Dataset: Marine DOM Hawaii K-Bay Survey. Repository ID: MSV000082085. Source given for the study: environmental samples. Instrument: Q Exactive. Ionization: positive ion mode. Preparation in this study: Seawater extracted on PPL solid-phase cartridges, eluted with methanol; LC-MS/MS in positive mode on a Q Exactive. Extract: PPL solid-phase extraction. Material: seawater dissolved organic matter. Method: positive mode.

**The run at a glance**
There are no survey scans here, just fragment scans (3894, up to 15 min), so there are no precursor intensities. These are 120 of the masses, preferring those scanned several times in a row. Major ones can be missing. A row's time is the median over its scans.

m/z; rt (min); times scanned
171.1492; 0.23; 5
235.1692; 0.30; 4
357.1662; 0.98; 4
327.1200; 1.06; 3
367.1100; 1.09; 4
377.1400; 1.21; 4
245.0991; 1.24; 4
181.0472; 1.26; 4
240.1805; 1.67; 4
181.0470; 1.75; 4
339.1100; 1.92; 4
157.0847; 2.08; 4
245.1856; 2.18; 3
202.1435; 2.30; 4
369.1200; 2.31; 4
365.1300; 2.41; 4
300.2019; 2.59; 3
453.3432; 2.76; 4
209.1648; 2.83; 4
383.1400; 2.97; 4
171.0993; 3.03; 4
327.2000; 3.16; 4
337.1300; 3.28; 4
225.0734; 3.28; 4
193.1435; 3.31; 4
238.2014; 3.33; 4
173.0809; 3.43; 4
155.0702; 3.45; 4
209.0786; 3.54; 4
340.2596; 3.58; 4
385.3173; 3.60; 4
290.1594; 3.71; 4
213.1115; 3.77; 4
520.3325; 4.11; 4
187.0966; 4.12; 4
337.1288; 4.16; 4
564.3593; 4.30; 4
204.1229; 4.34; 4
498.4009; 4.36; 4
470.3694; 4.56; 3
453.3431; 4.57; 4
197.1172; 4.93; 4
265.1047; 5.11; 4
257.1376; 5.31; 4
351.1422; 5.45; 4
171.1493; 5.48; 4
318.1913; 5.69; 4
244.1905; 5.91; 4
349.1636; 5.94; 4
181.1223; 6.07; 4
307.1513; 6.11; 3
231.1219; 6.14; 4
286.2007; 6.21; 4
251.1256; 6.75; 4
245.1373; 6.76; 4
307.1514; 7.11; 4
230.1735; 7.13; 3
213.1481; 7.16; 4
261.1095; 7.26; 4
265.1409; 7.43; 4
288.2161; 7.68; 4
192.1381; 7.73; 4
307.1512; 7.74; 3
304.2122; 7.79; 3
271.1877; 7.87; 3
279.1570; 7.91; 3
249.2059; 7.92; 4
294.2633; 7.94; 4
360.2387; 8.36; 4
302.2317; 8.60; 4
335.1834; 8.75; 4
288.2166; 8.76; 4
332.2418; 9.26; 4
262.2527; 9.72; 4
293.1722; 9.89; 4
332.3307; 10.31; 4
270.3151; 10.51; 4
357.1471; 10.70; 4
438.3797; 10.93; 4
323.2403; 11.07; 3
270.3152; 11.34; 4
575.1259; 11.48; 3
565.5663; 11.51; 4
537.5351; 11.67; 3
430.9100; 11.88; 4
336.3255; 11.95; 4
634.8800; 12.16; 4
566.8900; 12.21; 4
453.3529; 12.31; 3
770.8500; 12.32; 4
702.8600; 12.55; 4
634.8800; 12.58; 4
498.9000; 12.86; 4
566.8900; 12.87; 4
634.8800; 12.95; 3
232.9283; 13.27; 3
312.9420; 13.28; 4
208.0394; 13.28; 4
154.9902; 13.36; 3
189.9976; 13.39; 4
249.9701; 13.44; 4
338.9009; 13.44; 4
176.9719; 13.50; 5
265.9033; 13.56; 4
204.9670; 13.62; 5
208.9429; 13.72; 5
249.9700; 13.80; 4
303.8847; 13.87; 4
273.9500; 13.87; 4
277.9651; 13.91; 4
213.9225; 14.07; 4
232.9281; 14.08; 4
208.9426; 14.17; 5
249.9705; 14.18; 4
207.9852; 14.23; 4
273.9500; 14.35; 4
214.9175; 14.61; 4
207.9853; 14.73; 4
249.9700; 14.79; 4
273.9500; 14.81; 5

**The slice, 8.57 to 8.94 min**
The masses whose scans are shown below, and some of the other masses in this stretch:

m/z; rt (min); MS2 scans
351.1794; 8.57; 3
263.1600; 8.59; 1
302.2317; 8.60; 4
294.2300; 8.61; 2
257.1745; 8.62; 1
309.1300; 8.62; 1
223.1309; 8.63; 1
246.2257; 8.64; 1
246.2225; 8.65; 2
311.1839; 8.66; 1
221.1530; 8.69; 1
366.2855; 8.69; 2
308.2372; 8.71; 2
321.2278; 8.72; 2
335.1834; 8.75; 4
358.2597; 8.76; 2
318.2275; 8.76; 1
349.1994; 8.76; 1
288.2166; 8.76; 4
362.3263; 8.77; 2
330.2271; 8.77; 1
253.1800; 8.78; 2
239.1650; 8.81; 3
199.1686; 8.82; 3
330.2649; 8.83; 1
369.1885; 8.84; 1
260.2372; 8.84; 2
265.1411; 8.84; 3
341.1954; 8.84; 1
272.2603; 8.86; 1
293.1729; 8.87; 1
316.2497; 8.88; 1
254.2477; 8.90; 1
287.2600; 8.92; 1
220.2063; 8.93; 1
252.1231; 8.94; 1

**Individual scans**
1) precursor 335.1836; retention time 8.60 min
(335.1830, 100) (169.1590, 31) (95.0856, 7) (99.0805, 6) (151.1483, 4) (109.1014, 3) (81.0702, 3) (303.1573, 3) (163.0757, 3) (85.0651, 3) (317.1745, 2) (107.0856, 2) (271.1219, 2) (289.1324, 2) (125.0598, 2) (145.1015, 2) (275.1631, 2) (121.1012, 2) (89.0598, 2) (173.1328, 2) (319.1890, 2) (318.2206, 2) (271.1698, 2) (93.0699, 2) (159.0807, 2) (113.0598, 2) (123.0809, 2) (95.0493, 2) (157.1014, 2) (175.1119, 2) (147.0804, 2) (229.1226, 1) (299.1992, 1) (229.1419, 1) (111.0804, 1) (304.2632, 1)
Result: C17H28NaO5+; most likely C17H28O5 as [M+Na]+. No structure assigned. (p = 0.97).
Peaks: 81.0702 C6H9+; 85.0651 C5H9O+; 93.0699 C7H9+; 95.0493 C6H7O+; 95.0856 C7H11+; 99.0805 C6H11O+; 107.0856 C8H11+; 109.1014 C8H13+; 113.0598 C6H9O2+; 121.1012 C9H13+; 123.0809 C8H11O+; 125.0598 C7H9O2+; 145.1015 C11H13+; 147.0804 C10H11O+; 151.1483 C11H19+; 157.1014 C12H13+; 159.0807 C11H11O+; 163.0757 C10H11O2+; 169.1590 C11H21O+; 173.1328 C13H17+; 175.1119 C12H15O+; 229.1226 C15H17O2+; 275.1631 C15H24NaO3+ (loss of C2H4O2); 303.1573 C16H24NaO4+ (loss of CH4O); 335.1830 C17H28NaO5+ precursor

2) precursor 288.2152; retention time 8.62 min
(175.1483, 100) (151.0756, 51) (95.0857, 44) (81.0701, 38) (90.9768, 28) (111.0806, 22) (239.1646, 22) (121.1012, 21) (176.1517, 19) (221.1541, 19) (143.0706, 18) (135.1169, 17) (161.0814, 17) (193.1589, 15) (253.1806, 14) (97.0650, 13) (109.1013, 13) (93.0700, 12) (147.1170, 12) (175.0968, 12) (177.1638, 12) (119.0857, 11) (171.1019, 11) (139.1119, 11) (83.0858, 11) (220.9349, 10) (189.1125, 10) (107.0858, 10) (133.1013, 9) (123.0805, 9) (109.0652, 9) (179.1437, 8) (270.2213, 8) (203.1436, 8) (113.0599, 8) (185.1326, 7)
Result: C15H30NO4+; most likely C15H26O4 as [M+NH4]+. No structure assigned. (p = 0.94).
Peaks: 81.0701 C6H9+; 83.0858 C6H11+; 93.0700 C7H9+; 95.0857 C7H11+; 97.0650 C6H9O+; 107.0858 C8H11+; 109.0652 C7H9O+; 109.1013 C8H13+; 111.0806 C7H11O+; 113.0599 C6H9O2+; 119.0857 C9H11+; 121.1012 C9H13+; 123.0805 C8H11O+; 133.1013 C10H13+; 135.1169 C10H15+; 139.1119 C9H15O+; 143.0706 C7H11O3+; 147.1170 C11H15+; 151.0756 C9H11O2+; 161.0814 C7H13O4+; 171.1019 C9H15O3+; 175.0968 C8H15O4+; 175.1483 C13H19+; 177.1638 C13H21+; 179.1437 C12H19O+; 185.1326 C14H17+; 189.1125 C9H17O4+ (loss of C6H13N); 193.1589 C13H21O+; 203.1436 C14H19O+; 221.1541 C14H21O2+; 239.1646 C14H23O3+; 253.1806 C15H25O3+ (loss of H2O + NH3)

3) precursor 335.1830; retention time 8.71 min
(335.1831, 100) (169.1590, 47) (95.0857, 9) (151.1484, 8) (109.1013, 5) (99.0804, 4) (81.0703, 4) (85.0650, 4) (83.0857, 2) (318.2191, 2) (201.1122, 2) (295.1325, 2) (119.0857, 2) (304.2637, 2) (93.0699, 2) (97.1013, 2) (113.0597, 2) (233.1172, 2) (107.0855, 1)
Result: C17H28NaO5+; most likely C17H28O5 as [M+Na]+. No structure assigned. (p = 0.98).
Peaks: 81.0703 C6H9+; 83.0857 C6H11+; 85.0650 C5H9O+; 95.0857 C7H11+; 99.0804 C6H11O+; 109.1013 C8H13+; 151.1484 C11H19+; 169.1590 C11H21O+; 335.1831 C17H28NaO5+ precursor

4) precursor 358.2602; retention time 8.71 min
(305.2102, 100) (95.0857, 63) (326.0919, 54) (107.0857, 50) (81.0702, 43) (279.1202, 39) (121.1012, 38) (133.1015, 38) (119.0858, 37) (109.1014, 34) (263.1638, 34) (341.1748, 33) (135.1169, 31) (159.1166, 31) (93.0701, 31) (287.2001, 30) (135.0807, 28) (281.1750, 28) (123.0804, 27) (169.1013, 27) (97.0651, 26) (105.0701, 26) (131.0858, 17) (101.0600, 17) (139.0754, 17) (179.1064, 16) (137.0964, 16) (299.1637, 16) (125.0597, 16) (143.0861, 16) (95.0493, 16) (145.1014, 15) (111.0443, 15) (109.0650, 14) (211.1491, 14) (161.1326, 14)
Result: Small ions: 145.1014 C11H13+, 143.0861 C11H11+, 137.0964 C9H13O+, 135.1169 C10H15+, 135.0807 C9H11O+, 133.1015 C10H13+, 131.0858 C10H11+, 121.1012 C9H13+, 119.0858 C9H11+, 111.0443 C6H7O2+, 109.1014 C8H13+, 109.0650 C7H9O+, 107.0857 C8H11+, 105.0701 C8H9+, 101.0600 C5H9O2+, 97.0651 C6H9O+, 95.0857 C7H11+, 93.0701 C7H9+, 81.0702 C6H9+.

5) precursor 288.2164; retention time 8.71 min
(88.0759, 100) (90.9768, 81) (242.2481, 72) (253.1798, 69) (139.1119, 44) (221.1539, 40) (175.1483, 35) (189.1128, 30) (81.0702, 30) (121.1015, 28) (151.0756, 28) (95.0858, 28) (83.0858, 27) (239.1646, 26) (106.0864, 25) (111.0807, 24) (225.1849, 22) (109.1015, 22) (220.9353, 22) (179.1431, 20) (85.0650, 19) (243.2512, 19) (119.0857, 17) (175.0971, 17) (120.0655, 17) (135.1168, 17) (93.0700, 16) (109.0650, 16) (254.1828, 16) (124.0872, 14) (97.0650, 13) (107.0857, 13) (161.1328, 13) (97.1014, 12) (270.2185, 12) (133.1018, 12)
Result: Ion formula probably C15H30NO4+. (p = 0.81).
Peaks: 81.0702 C6H9+; 83.0858 C6H11+; 85.0650 C5H9O+; 88.0759 C4H10NO+; 93.0700 C7H9+; 95.0858 C7H11+; 97.0650 C6H9O+; 97.1014 C7H13+; 106.0864 C4H12NO2+; 107.0857 C8H11+; 109.0650 C7H9O+; 109.1015 C8H13+; 111.0807 C7H11O+; 119.0857 C9H11+; 120.0655 C4H10NO3+; 121.1015 C9H13+; 133.1018 C10H13+; 135.1168 C10H15+; 139.1119 C9H15O+; 151.0756 C9H11O2+; 161.1328 C12H17+; 175.0971 C8H15O4+; 175.1483 C13H19+; 179.1431 C12H19O+; 189.1128 C9H17O4+ (loss of C6H13N); 221.1539 C14H21O2+; 225.1849 C14H25O2+ (loss of CH5NO2); 239.1646 C14H23O3+; 253.1798 C15H25O3+ (loss of H2O + NH3)

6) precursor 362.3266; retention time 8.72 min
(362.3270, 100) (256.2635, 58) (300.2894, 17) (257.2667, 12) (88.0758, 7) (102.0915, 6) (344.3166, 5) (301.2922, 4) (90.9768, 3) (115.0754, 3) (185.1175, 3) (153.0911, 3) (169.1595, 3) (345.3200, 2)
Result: C20H44NO4+; most likely C20H43NO4 as [M+H]+. No structure assigned. (p = 0.92).
Possible structures for C20H43NO4 [M+H]+ (probability): CCCCCCCCCCCCN(CCO)CCOCCOCCO (in silico) (15%); CCCCCCCCCCCCN(CCOCCO)CCOCCO (6%); none of these (79%)
Peaks: 88.0758 C4H10NO+; 102.0915 C5H12NO+; 115.0754 C6H11O2+; 153.0911 C9H13O2+; 169.1595 C11H21O+; 185.1175 C10H17O3+; 256.2635 C16H34NO+; 300.2894 C18H38NO2+ (loss of C2H6O2); 344.3166 C20H42NO3+ (loss of H2O); 362.3270 C20H44NO4+ precursor

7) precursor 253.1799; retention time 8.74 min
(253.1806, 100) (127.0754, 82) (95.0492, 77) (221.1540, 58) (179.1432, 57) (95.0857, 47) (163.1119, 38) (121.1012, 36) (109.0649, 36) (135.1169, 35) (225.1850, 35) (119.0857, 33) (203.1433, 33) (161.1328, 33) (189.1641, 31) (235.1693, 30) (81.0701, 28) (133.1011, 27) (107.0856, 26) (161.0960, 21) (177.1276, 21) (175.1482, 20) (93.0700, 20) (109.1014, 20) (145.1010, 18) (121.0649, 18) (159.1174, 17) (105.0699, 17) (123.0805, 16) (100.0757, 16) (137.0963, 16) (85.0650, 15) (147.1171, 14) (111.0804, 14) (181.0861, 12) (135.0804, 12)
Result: Elutes with scan 2, and the two masses fit one molecule, C15H26O4, as [M+NH4]+ there and [M+H-H2O]+ here. So this ion is probably C15H25O3+.
Peaks: 81.0701 C6H9+; 85.0650 C5H9O+; 93.0700 C7H9+; 95.0492 C6H7O+; 95.0857 C7H11+; 105.0699 C8H9+; 107.0856 C8H11+; 109.0649 C7H9O+; 109.1014 C8H13+; 111.0804 C7H11O+; 119.0857 C9H11+; 121.0649 C8H9O+; 121.1012 C9H13+; 123.0805 C8H11O+; 127.0754 C7H11O2+; 133.1011 C10H13+; 135.0804 C9H11O+; 135.1169 C10H15+; 137.0963 C9H13O+; 147.1171 C11H15+; 159.1174 C12H15+; 161.1328 C12H17+ (loss of C3H8O3); 163.1119 C11H15O+ (loss of C4H10O2); 175.1482 C13H19+ (loss of C2H6O3); 177.1276 C12H17O+ (loss of C3H8O2); 179.1432 C12H19O+ (loss of C3H6O2); 181.0861 C10H13O3+ (loss of C5H12); 189.1641 C14H21+ (loss of CH2O2 + H2O); 203.1433 C14H19O+; 221.1540 C14H21O2+ (loss of CH4O); 225.1850 C14H25O2+ (loss of CO); 235.1693 C15H23O2+ (loss of H2O); 253.1806 C15H25O3+ precursor

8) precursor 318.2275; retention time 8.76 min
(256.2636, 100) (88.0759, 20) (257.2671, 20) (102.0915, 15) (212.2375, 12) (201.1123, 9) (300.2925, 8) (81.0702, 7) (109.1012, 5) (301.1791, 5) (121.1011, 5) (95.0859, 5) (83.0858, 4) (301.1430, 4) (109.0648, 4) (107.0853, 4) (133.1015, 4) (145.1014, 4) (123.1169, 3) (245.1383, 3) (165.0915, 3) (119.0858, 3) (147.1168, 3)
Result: Small ions: 109.1012 C8H13+, 88.0759 C4H10NO+, 81.0702 C6H9+.

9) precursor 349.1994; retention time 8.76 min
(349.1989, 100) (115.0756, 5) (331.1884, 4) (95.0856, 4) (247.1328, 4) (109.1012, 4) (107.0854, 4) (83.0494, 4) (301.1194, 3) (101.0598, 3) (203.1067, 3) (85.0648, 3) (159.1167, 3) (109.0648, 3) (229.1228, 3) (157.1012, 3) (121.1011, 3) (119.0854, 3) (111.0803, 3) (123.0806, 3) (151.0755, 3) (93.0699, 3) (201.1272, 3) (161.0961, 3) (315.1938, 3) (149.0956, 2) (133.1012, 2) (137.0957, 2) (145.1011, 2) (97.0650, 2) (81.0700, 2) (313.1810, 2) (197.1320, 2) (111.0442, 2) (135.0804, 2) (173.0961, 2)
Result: Ion formula probably C20H29O5+. A better scan would help confirm this. (p = 0.81).
Peaks: 81.0700 C6H9+; 83.0494 C5H7O+; 85.0648 C5H9O+; 93.0699 C7H9+; 95.0856 C7H11+; 97.0650 C6H9O+; 101.0598 C5H9O2+; 107.0854 C8H11+; 109.0648 C7H9O+; 109.1012 C8H13+; 111.0442 C6H7O2+; 111.0803 C7H11O+; 115.0756 C6H11O2+; 119.0854 C9H11+; 121.1011 C9H13+; 123.0806 C8H11O+; 133.1012 C10H13+; 135.0804 C9H11O+; 137.0957 C9H13O+; 145.1011 C11H13+; 149.0956 C10H13O+; 151.0755 C9H11O2+; 157.1012 C12H13+; 159.1167 C12H15+; 161.0961 C11H13O+; 173.0961 C12H13O+; 197.1320 C15H17+; 201.1272 C14H17O+; 203.1067 C13H15O2+; 229.1228 C15H17O2+; 247.1328 C15H19O3+; 313.1810 C20H25O3+ (loss of 2 H2O); 349.1989 C20H29O5+ precursor

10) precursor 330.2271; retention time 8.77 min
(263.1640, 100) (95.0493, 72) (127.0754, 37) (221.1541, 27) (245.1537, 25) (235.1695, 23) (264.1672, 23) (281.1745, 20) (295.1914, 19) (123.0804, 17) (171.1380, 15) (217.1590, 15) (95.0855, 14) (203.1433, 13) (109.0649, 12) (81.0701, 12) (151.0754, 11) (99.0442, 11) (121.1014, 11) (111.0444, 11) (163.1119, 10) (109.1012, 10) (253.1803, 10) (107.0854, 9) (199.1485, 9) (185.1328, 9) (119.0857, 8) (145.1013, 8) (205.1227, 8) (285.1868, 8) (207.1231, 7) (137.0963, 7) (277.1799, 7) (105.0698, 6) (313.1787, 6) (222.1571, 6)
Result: C17H32NO5+; most likely C17H28O5 as [M+NH4]+. No structure assigned. (p = 0.95).
Peaks: 81.0701 C6H9+; 95.0493 C6H7O+; 95.0855 C7H11+; 99.0442 C5H7O2+; 105.0698 C8H9+; 107.0854 C8H11+; 109.0649 C7H9O+; 109.1012 C8H13+; 111.0444 C6H7O2+; 119.0857 C9H11+; 121.1014 C9H13+; 123.0804 C8H11O+; 127.0754 C7H11O2+; 137.0963 C9H13O+; 145.1013 C11H13+; 151.0754 C9H11O2+; 163.1119 C11H15O+; 171.1380 C10H19O2+; 185.1328 C14H17+; 199.1485 C15H19+; 203.1433 C14H19O+; 207.1231 C9H19O5+; 217.1590 C15H21O+; 221.1541 C14H21O2+; 235.1695 C15H23O2+; 245.1537 C16H21O2+; 253.1803 C15H25O3+ (loss of C2H7NO2); 263.1640 C16H23O3+; 277.1799 C17H25O3+ (loss of 2 H2O + NH3); 281.1745 C16H25O4+; 295.1914 C17H27O4+ (loss of H2O + NH3)

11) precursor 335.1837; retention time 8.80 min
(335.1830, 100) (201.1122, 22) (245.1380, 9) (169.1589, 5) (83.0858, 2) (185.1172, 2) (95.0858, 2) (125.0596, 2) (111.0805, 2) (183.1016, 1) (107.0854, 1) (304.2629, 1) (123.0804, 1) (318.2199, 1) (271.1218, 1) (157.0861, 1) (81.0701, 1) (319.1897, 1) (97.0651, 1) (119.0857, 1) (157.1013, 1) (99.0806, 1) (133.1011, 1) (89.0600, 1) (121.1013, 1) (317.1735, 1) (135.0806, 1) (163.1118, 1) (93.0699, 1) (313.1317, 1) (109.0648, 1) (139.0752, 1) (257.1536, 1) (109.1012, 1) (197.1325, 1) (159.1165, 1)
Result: C17H28NaO5+; most likely C17H28O5 as [M+Na]+. No structure assigned. A better scan would help confirm this. (p = 0.90).
Peaks: 81.0701 C6H9+; 83.0858 C6H11+; 95.0858 C7H11+; 97.0651 C6H9O+; 99.0806 C6H11O+; 107.0854 C8H11+; 111.0805 C7H11O+; 119.0857 C9H11+; 121.1013 C9H13+; 123.0804 C8H11O+; 125.0596 C7H9O2+; 133.1011 C10H13+; 157.0861 C8H13O3+; 157.1013 C12H13+; 169.1589 C11H21O+; 183.1016 C10H15O3+; 185.1172 C10H17O3+; 201.1122 C10H17O4+; 245.1380 C12H21O5+ (loss of C5H7Na); 317.1735 C17H26NaO4+ (loss of H2O); 335.1830 C17H28NaO5+ precursor

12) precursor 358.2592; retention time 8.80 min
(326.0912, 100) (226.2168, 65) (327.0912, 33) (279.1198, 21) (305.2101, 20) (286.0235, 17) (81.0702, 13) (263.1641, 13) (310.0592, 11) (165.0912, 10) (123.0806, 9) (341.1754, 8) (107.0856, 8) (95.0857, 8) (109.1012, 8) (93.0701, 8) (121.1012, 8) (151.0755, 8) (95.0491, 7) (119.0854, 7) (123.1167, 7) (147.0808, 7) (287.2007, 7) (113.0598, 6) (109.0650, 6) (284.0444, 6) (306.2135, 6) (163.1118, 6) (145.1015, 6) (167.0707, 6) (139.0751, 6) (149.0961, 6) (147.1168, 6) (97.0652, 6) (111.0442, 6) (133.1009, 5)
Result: Neutral losses: C5H8O4 to 226.2168. Small ions: 147.1168 C11H15+, 145.1015 C11H13+, 133.1009 C10H13+, 123.1167 C9H15+, 121.1012 C9H13+, 119.0854 C9H11+, 109.1012 C8H13+, 109.0650 C7H9O+, 107.0856 C8H11+, 97.0652 C6H9O+, 95.0857 C7H11+, 93.0701 C7H9+, 81.0702 C6H9+.

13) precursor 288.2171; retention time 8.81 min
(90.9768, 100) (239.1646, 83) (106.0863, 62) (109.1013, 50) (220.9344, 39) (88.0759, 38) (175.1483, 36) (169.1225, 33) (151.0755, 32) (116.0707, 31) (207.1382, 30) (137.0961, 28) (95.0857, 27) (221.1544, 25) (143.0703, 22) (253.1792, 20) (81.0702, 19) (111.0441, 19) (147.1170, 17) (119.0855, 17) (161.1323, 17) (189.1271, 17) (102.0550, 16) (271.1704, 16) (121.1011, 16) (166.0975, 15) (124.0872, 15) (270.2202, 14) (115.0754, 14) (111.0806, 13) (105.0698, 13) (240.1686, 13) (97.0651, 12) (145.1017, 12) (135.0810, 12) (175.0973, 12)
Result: Ion formula probably C15H30NO4+. (p = 0.67).
Peaks: 81.0702 C6H9+; 88.0759 C4H10NO+; 95.0857 C7H11+; 97.0651 C6H9O+; 102.0550 C4H8NO2+; 105.0698 C8H9+; 106.0863 C4H12NO2+; 109.1013 C8H13+; 111.0441 C6H7O2+; 111.0806 C7H11O+; 115.0754 C6H11O2+; 116.0707 C5H10NO2+; 119.0855 C9H11+; 121.1011 C9H13+; 135.0810 C9H11O+; 137.0961 C9H13O+; 143.0703 C7H11O3+; 145.1017 C11H13+; 147.1170 C11H15+; 151.0755 C9H11O2+; 161.1323 C12H17+; 169.1225 C10H17O2+; 175.0973 C8H15O4+; 175.1483 C13H19+; 189.1271 C13H17O+; 207.1382 C13H19O2+; 221.1544 C14H21O2+; 239.1646 C14H23O3+; 253.1792 C15H25O3+ (loss of H2O + NH3)

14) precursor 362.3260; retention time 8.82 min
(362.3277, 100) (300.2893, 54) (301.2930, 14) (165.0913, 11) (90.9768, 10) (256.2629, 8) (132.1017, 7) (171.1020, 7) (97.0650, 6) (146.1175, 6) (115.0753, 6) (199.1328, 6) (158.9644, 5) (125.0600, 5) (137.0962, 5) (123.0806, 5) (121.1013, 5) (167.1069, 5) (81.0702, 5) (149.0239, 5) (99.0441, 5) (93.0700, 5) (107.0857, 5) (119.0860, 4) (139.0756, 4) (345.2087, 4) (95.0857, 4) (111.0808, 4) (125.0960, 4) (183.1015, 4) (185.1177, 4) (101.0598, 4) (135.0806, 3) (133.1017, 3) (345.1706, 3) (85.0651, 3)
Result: C20H44NO4+; most likely C20H43NO4 as [M+H]+. No structure assigned. A better scan would help confirm this. (p = 0.83).
Possible structures for C20H43NO4 [M+H]+ (probability): CCCCCCCCCCCCN(CCO)CCOCCOCCO (in silico) (12%); CCCCCCCCCCCCN(CCOCCO)CCOCCO (5%); none of these (83%)
Peaks: 81.0702 C6H9+; 85.0651 C5H9O+; 93.0700 C7H9+; 95.0857 C7H11+; 97.0650 C6H9O+; 99.0441 C5H7O2+; 101.0598 C5H9O2+; 107.0857 C8H11+; 111.0808 C7H11O+; 115.0753 C6H11O2+; 119.0860 C9H11+; 121.1013 C9H13+; 123.0806 C8H11O+; 125.0600 C7H9O2+; 125.0960 C8H13O+; 132.1017 C6H14NO2+; 133.1017 C10H13+; 135.0806 C9H11O+; 137.0962 C9H13O+; 139.0756 C8H11O2+; 146.1175 C7H16NO2+; 167.1069 C10H15O2+; 171.1020 C9H15O3+; 185.1177 C10H17O3+; 199.1328 C11H19O3+; 256.2629 C16H34NO+; 300.2893 C18H38NO2+ (loss of C2H6O2); 362.3277 C20H44NO4+ precursor

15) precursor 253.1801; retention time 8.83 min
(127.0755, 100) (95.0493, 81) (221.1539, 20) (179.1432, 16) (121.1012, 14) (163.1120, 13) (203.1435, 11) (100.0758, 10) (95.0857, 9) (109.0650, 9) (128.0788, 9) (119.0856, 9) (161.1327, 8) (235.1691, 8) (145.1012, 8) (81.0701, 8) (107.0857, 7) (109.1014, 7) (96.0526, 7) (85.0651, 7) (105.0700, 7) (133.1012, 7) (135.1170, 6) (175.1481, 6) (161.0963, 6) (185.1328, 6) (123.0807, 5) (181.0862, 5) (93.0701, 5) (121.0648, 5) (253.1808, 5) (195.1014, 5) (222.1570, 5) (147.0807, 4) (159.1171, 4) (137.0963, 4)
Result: This mass peaks at the same time as that of scan 2, and the two masses fit one molecule, C15H26O4, as [M+NH4]+ there and [M+H-H2O]+ here. So this ion is probably C15H25O3+.
Peaks: 81.0701 C6H9+; 85.0651 C5H9O+; 93.0701 C7H9+; 95.0493 C6H7O+; 95.0857 C7H11+; 105.0700 C8H9+; 107.0857 C8H11+; 109.0650 C7H9O+; 109.1014 C8H13+; 119.0856 C9H11+; 121.0648 C8H9O+; 121.1012 C9H13+; 123.0807 C8H11O+; 127.0755 C7H11O2+; 133.1012 C10H13+; 135.1170 C10H15+; 159.1171 C12H15+; 161.1327 C12H17+ (loss of C3H8O3); 163.1120 C11H15O+ (loss of C4H10O2); 175.1481 C13H19+ (loss of C2H6O3); 179.1432 C12H19O+ (loss of C3H6O2); 181.0862 C10H13O3+ (loss of C5H12); 185.1328 C14H17+; 195.1014 C11H15O3+ (loss of C4H10); 203.1435 C14H19O+; 221.1539 C14H21O2+ (loss of CH4O); 235.1691 C15H23O2+ (loss of H2O); 253.1808 C15H25O3+ precursor

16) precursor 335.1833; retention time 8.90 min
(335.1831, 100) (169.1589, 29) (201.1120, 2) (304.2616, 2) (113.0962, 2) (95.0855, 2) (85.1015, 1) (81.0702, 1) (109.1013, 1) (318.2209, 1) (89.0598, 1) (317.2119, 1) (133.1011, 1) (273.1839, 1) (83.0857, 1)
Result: C17H28NaO5+; most likely C17H28O5 as [M+Na]+. No structure assigned. A better scan would help confirm this. (p = 0.80).
Peaks: 81.0702 C6H9+; 85.1015 C6H13+; 95.0855 C7H11+; 109.1013 C8H13+; 113.0962 C7H13O+; 169.1589 C11H21O+; 201.1120 C10H17O4+; 335.1831 C17H28NaO5+ precursor

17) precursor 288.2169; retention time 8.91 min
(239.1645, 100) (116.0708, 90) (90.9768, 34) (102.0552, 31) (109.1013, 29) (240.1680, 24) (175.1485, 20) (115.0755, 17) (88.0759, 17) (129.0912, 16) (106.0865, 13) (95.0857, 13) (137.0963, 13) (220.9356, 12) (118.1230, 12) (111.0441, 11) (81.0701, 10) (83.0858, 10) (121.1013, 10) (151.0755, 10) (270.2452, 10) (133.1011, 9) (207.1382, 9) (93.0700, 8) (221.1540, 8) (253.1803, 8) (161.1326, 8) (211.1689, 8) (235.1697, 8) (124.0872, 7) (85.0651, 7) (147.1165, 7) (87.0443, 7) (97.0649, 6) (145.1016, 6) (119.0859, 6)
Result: The ion is C15H30NO4+. (p = 0.96).
Peaks: 81.0701 C6H9+; 83.0858 C6H11+; 85.0651 C5H9O+; 87.0443 C4H7O2+; 93.0700 C7H9+; 95.0857 C7H11+; 97.0649 C6H9O+; 109.1013 C8H13+; 111.0441 C6H7O2+; 115.0755 C6H11O2+; 119.0859 C9H11+; 121.1013 C9H13+; 129.0912 C7H13O2+; 133.1011 C10H13+; 137.0963 C9H13O+; 145.1016 C11H13+; 147.1165 C11H15+; 151.0755 C9H11O2+; 161.1326 C12H17+; 175.1485 C13H19+; 207.1382 C13H19O2+; 211.1689 C13H23O2+ (loss of C2H7NO2); 221.1540 C14H21O2+; 235.1697 C15H23O2+ (loss of 2 H2O + NH3); 239.1645 C14H23O3+; 253.1803 C15H25O3+ (loss of H2O + NH3)

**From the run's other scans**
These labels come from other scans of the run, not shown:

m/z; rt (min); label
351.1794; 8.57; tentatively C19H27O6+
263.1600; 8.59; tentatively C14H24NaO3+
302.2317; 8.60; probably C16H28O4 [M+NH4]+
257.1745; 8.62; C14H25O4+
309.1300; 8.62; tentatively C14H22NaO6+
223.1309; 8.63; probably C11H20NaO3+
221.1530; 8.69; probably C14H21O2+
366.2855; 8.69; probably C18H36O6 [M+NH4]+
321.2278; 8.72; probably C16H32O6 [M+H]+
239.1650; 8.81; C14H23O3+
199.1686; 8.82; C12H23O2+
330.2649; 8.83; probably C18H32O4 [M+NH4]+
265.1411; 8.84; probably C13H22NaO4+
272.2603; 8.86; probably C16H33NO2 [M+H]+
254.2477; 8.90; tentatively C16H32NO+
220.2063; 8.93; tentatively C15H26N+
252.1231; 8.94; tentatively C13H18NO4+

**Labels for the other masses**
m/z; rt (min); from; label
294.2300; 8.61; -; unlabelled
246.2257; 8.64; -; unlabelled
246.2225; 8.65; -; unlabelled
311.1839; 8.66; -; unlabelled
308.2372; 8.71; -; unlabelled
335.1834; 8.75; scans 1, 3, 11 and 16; probably C17H28O5 [M+Na]+
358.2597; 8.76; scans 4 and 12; unlabelled
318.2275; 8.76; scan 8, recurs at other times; unlabelled (perhaps background, or a peak's tail)
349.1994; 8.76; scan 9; tentatively C20H29O5+
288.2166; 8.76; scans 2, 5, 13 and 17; probably C15H26O4 [M+NH4]+
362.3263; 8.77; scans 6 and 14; probably C20H43NO4 [M+H]+
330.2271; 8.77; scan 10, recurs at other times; probably C17H28O5 [M+NH4]+ (perhaps background, or a peak's tail)
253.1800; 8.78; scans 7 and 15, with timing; probably [M+H-H2O]+ of the molecule that gives 288.2166 (C15H26O4)
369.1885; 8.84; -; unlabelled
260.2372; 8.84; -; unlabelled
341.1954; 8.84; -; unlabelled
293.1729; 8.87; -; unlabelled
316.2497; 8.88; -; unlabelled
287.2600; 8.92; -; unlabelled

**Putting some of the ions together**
- At 8.76 min, 2 masses probably come from one molecule, C15H26O4: 288.2166 [M+NH4]+ and 253.1800 [M+H-H2O]+.